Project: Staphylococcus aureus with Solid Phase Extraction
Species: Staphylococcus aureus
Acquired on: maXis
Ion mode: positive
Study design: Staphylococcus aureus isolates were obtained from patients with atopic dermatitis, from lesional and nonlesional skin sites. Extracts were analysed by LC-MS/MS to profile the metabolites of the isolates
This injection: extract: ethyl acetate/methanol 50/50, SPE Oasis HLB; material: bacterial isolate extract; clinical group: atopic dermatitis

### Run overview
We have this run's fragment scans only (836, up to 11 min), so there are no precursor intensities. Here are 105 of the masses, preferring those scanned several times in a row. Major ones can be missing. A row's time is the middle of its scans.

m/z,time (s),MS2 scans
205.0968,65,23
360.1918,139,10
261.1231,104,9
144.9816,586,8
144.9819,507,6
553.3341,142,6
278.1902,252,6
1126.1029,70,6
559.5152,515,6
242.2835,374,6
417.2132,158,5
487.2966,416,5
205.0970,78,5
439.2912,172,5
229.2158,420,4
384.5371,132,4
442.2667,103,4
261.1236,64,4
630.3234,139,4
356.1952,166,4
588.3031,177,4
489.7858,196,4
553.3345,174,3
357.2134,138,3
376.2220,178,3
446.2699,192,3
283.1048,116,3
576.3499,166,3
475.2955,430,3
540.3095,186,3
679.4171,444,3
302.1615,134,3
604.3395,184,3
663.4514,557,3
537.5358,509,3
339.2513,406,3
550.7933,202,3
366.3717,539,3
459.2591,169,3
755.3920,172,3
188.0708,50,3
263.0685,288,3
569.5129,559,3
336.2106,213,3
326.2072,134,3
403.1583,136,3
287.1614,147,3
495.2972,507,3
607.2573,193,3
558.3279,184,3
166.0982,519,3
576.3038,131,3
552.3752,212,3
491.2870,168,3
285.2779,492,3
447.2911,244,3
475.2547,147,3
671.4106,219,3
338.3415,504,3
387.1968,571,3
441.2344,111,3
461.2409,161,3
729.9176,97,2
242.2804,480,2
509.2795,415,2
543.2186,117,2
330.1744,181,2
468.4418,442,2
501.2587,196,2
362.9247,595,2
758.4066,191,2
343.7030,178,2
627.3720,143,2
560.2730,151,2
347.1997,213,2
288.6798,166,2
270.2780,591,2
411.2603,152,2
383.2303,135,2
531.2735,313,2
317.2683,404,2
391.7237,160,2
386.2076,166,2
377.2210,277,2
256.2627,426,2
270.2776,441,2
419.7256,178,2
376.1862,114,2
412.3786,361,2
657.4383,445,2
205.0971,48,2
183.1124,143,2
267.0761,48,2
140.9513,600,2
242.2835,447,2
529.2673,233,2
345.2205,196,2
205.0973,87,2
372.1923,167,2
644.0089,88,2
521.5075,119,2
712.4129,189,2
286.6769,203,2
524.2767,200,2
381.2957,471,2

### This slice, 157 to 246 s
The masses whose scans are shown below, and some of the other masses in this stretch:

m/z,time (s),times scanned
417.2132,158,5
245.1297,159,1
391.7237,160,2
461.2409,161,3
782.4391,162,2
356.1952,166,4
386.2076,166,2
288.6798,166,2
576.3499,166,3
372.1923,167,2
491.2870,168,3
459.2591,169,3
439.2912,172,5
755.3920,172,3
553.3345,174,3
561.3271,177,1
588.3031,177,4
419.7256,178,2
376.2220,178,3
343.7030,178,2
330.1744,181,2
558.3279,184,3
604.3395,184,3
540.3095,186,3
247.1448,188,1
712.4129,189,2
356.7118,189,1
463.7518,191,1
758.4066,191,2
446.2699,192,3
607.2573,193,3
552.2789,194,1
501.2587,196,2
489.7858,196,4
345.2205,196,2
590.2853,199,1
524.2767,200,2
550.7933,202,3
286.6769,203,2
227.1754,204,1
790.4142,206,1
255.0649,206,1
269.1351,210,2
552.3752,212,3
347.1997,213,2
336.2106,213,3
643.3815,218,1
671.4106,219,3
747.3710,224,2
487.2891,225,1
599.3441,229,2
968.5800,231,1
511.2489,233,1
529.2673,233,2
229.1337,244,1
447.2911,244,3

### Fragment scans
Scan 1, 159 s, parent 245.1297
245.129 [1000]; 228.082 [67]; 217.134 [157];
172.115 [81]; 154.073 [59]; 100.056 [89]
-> Mass differences fit CO to 217.134. The ion is C14H17N2O2+. A better scan would help confirm this.

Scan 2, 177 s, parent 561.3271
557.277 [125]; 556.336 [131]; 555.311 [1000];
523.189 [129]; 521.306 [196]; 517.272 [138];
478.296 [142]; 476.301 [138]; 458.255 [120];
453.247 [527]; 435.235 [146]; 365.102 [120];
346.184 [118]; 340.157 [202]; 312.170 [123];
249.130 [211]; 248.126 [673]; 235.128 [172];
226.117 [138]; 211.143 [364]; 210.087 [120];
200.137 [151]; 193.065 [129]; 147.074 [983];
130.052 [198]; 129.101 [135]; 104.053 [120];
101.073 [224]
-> By mass alone: 147.074 C5H11N2O3+.

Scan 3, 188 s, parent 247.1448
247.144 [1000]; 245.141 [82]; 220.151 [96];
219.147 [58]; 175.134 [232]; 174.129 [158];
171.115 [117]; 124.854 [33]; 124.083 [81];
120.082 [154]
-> The ion is C14H19N2O2+. A better scan would help confirm this. Estimated probability 0.91.

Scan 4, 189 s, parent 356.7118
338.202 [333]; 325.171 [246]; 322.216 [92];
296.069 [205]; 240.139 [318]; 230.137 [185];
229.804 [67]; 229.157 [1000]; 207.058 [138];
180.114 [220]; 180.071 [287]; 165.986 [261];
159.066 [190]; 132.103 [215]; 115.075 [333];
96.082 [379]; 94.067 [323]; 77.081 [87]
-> By mass alone: 132.103 C6H14NO2+, 96.082 C6H10N+.

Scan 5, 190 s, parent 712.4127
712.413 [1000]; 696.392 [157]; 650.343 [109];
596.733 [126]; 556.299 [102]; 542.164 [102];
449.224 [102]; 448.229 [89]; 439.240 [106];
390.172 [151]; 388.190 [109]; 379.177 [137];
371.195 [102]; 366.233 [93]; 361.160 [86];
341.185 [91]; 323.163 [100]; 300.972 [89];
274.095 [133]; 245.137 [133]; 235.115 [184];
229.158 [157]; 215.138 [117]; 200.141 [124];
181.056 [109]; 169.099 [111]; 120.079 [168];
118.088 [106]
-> Candidate ion formulas, none certain: C33H62NO15+ 0.09.

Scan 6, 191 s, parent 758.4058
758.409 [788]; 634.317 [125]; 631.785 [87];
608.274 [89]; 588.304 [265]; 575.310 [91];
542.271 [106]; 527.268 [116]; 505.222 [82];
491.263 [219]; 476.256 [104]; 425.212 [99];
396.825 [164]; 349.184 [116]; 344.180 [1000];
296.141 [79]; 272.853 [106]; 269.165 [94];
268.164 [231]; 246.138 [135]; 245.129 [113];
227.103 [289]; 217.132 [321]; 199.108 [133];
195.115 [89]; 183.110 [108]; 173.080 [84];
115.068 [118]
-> Likely formula C37H55N7O10 ([M+H]+, ion C37H56N7O10+). A better scan would help confirm this. Estimated probability 0.79.
Possible structures for C37H55N7O10 [M+H]+ (probability):
  CC(NC(=O)C(N)C(C)C)C(=O)N1CCCC1C(=O)NC(Cc1ccccc1)C(=O)N1CCCC1C(=O)NC(CCC(=O)O)C(=O)NC(C(=O)O)C(C)C (in silico): 0.16
  something else: 0.84

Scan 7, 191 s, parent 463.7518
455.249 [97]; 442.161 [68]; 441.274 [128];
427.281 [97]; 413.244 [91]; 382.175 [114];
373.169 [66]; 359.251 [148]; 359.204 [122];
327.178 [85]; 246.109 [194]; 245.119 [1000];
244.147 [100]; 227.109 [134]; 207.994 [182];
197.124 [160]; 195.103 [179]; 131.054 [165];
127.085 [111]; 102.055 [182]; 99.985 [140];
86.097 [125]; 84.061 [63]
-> By mass alone: 102.055 C4H8NO2+, 86.097 C5H12N+.

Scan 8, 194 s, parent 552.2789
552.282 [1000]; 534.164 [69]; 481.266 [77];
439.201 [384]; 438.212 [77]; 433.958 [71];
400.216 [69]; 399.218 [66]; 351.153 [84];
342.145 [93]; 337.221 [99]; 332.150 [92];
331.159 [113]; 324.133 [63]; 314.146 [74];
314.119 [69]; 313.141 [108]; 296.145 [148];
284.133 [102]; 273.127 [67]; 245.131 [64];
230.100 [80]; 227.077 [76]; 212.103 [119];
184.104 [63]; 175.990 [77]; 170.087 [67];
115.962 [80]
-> [M+Na]+ of C27H39N5O6; a weak lead is CCC(C)C(NC(=O)C1CCCN1C(=O)C(Cc1ccccc1)NC(=O)C1CCCN1C(=O)CN)C(=O)O or something close to it. A better scan would help confirm this. Estimated probability 0.51.
Possible structures for C27H39N5O6 [M+Na]+ (probability):
  CCC(C)C(NC(=O)C1CCCN1C(=O)C(Cc1ccccc1)NC(=O)C1CCCN1C(=O)CN)C(=O)O: 0.39
  CC(C)CC(NC(=O)C1CCCN1C(=O)C(Cc1ccccc1)NC(=O)C1CCCN1C(=O)CN)C(=O)O: 0.09
  something else: 0.52

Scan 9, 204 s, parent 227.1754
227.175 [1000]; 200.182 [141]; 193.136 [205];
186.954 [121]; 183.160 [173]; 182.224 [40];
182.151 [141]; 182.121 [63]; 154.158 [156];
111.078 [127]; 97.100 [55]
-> The ion is C12H23N2O2+. A better scan would help confirm this.

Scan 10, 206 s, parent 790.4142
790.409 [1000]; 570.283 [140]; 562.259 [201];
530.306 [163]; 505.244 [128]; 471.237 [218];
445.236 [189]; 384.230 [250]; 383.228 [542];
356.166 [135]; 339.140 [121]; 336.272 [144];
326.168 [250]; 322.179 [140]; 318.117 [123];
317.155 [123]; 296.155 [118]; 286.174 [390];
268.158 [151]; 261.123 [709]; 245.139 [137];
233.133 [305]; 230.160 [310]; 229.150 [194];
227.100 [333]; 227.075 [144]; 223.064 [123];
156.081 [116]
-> Assigned product ions: 268.158 C8H22N5O5+, 261.123 C14H17N2O3+, 230.160 C9H20N5O2+. [M+H]+ of C41H55N7O9; a weak lead is CCC(C)C(NC(=O)C1CCCN1C(=O)CNC(=O)C1CCCN1C(=O)C(Cc1ccccc1)NC(=O)C1CCCN1C(=O)C(N)Cc1ccc(O)cc1)C(=O)O or something close to it. Estimated probability 0.68.

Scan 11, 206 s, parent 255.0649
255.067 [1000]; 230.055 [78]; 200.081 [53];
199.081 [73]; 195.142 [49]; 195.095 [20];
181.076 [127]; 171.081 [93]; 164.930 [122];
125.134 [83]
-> Tentative composition C15H11O4+. A better scan would help confirm this.

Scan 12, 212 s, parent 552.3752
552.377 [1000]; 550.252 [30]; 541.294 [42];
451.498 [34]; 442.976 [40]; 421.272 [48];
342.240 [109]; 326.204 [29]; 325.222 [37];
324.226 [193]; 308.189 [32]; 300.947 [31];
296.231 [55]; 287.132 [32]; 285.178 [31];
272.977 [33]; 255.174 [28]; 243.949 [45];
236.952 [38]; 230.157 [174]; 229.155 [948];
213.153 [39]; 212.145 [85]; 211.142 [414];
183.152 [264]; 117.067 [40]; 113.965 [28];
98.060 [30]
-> Likely formula C28H49N5O6 ([M+H]+, ion C28H50N5O6+). Estimated probability 0.78.
Possible structures for C28H49N5O6 [M+H]+ (probability):
  CC(C)CC(N)C(=O)N1CCCC1C(=O)NC(CC(C)C)C(=O)N1CCCC1C(=O)NC(CC(C)C)C(=O)O: 0.15
  CCC(C)C(N)C(=O)N1CCCC1C(=O)NC(C(=O)N1CCCC1C(=O)NC(C(=O)O)C(C)CC)C(C)CC (in silico): 0.03
  something else: 0.82

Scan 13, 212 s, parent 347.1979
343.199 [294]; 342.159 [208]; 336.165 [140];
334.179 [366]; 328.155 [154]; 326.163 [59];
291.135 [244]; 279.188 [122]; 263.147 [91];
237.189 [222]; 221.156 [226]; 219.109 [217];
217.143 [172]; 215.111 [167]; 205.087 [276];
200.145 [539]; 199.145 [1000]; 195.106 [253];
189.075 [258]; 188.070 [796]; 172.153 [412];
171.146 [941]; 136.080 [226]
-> Mass differences fit C4H8 to 291.135. By mass alone: 172.153 C7H18N5+.

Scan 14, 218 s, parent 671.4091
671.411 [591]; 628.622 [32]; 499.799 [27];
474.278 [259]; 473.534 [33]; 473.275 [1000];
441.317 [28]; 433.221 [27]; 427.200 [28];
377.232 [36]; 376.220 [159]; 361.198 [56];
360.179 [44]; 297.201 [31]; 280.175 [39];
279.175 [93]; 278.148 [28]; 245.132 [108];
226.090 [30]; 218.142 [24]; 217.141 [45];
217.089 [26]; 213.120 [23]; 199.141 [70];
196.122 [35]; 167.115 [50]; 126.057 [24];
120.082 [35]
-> [M+H]+ of C35H54N6O7; a weak lead is CC(C)CC(NC(=O)C(Cc1ccccc1)NC(=O)C1CCCN1C(=O)C1CCCN1C(=O)C(NC(=O)C(N)C(C)C)C(C)C)C(=O)O or something close to it. Estimated probability 0.54. Class: Polypeptides.

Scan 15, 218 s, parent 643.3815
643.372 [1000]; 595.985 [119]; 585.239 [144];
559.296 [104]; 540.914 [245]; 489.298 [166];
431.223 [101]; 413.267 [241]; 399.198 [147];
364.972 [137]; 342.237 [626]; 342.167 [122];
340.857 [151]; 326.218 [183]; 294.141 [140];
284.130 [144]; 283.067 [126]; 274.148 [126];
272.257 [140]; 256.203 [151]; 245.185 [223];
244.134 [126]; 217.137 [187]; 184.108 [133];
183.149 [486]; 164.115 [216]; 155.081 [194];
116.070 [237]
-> By mass alone: 116.070 C5H10NO2+.

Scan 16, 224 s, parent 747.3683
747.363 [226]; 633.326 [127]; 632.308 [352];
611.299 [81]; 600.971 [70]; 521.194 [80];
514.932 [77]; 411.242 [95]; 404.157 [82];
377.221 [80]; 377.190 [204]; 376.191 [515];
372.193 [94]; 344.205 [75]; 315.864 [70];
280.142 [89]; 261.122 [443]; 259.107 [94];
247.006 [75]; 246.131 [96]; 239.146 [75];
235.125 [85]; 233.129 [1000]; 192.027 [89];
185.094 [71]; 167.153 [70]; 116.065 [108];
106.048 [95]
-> Likely formula C39H50N6O9 ([M+H]+, ion C39H51N6O9+). A better scan would help confirm this. Estimated probability 0.89.
Possible structures for C39H50N6O9 [M+H]+ (probability):
  CC(C)CC(NC(=O)C(Cc1ccccc1)NC(=O)C1CCC(=O)N1)C(=O)N1CCCC1C(=O)NC(Cc1ccc(O)cc1)C(=O)N1CCCC1C(=O)O (in silico): 0.14
  something else: 0.86

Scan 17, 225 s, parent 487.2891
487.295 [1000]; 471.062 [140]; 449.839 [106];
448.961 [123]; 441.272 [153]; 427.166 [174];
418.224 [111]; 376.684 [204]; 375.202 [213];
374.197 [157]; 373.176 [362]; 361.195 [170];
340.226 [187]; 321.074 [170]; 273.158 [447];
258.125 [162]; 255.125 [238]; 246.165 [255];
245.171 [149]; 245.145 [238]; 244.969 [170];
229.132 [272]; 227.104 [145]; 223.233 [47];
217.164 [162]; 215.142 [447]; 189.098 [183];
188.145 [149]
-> Tentative composition C26H39N4O5+. A better scan would help confirm this. Estimated probability 0.74.

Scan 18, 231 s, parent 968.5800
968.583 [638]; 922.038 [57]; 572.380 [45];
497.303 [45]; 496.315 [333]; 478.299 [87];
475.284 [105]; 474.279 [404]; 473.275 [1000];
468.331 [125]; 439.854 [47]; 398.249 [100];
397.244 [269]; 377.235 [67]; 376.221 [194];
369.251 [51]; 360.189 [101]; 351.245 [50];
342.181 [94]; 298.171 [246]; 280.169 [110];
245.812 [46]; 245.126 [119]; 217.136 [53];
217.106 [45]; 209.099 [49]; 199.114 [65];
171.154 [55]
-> Likely formula C49H77N9O11 ([M+H]+, ion C49H78N9O11+). Estimated probability 0.87. Class: Polypeptides.
Possible structures for C49H77N9O11 [M+H]+ (probability):
  CC(C)CC(NC(=O)C(Cc1ccccc1)NC(=O)C1CCCN1C(=O)C1CCCN1C(=O)C(NC(=O)C(NC(=O)C(NC(=O)C1CCCN1C(=O)C(N)C(C)O)C(C)C)C(C)C)C(C)C)C(=O)O: 0.38
  something else: 0.62

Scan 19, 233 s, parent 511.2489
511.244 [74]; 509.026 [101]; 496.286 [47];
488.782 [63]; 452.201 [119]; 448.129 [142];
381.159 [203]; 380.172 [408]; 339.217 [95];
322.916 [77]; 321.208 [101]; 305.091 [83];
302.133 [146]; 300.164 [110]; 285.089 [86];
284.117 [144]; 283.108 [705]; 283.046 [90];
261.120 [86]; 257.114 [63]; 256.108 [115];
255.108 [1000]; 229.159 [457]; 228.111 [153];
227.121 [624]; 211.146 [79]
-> Likely formula C27H34N4O6 ([M+H]+, ion C27H35N4O6+). A better scan would help confirm this. Estimated probability 0.87.

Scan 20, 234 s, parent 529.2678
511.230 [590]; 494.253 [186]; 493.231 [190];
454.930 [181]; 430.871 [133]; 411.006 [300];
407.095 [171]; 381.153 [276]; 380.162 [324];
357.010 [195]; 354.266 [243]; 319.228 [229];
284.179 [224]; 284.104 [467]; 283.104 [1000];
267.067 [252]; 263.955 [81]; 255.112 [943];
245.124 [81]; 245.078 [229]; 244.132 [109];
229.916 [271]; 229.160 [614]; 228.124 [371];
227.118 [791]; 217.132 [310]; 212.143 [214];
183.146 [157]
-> Tentative composition C27H37N4O7+. This ion alone may not settle the call. Estimated probability 0.56.

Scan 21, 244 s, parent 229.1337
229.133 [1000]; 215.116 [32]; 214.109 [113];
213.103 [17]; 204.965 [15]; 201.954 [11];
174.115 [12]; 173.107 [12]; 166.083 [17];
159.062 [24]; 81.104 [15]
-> Fragment formulas: 215.116 C13H15N2O+, 213.103 C13H13N2O+. Tentative composition C14H17N2O+. Estimated probability 0.51.
Possible structures for C14H16N2O [M+H]+ (probability):
  7-methoxy-1,2,3,4-tetrahydroacridin-9-amine, COc1ccc2nc3c(c(N)c2c1)CCCC3: 0.20
  8-propan-2-yl-3,4-dihydro-2H-pyrido[4,3-h][1,4]benzoxazine, CC(C)c1cc2ccc3c(c2cn1)OCCN3: 0.03
  something else: 0.77

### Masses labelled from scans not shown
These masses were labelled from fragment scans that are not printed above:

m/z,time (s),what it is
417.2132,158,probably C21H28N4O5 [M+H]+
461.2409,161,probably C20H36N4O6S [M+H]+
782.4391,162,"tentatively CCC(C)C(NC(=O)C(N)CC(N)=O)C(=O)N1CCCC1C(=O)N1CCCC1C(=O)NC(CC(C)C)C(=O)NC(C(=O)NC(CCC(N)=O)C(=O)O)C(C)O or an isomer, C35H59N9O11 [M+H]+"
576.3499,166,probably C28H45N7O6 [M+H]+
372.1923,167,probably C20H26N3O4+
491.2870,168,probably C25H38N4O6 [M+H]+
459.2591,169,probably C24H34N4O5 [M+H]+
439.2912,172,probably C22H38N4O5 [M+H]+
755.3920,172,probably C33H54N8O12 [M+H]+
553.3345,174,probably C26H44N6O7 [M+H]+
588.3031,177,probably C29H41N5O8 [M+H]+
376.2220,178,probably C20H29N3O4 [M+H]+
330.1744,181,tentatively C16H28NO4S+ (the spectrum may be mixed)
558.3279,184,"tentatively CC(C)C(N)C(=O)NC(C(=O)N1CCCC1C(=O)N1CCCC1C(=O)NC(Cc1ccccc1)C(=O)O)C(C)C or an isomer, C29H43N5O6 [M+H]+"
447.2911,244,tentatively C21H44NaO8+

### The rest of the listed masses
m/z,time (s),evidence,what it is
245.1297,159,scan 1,probably C14H17N2O2+
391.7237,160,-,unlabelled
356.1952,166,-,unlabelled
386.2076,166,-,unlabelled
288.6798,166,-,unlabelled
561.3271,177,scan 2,unlabelled
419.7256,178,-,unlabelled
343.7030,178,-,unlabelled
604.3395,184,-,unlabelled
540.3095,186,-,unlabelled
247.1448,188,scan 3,probably C14H19N2O2+
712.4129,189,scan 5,unlabelled
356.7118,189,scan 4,unlabelled
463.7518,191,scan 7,unlabelled
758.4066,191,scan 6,probably C37H55N7O10 [M+H]+
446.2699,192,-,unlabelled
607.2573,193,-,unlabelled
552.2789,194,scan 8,"tentatively CCC(C)C(NC(=O)C1CCCN1C(=O)C(Cc1ccccc1)NC(=O)C1CCCN1C(=O)CN)C(=O)O or an isomer, C27H39N5O6 [M+Na]+"
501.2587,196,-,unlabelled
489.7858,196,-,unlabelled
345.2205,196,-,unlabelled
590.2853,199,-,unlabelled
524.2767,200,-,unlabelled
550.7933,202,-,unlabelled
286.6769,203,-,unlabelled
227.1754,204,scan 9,probably C12H23N2O2+
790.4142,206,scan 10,"tentatively CCC(C)C(NC(=O)C1CCCN1C(=O)CNC(=O)C1CCCN1C(=O)C(Cc1ccccc1)NC(=O)C1CCCN1C(=O)C(N)Cc1ccc(O)cc1)C(=O)O or an isomer, C41H55N7O9 [M+H]+"
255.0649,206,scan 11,tentatively C15H11O4+
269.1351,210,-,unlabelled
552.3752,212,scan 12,probably C28H49N5O6 [M+H]+
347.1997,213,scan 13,unlabelled
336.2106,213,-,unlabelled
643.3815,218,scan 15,unlabelled
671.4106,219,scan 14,"tentatively CC(C)CC(NC(=O)C(Cc1ccccc1)NC(=O)C1CCCN1C(=O)C1CCCN1C(=O)C(NC(=O)C(N)C(C)C)C(C)C)C(=O)O or an isomer, C35H54N6O7 [M+H]+"
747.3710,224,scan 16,probably C39H50N6O9 [M+H]+
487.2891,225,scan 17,tentatively C26H39N4O5+
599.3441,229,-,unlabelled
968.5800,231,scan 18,probably C49H77N9O11 [M+H]+
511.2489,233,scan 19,probably C27H34N4O6 [M+H]+
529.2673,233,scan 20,tentatively C27H37N4O7+
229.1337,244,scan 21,tentatively C14H17N2O+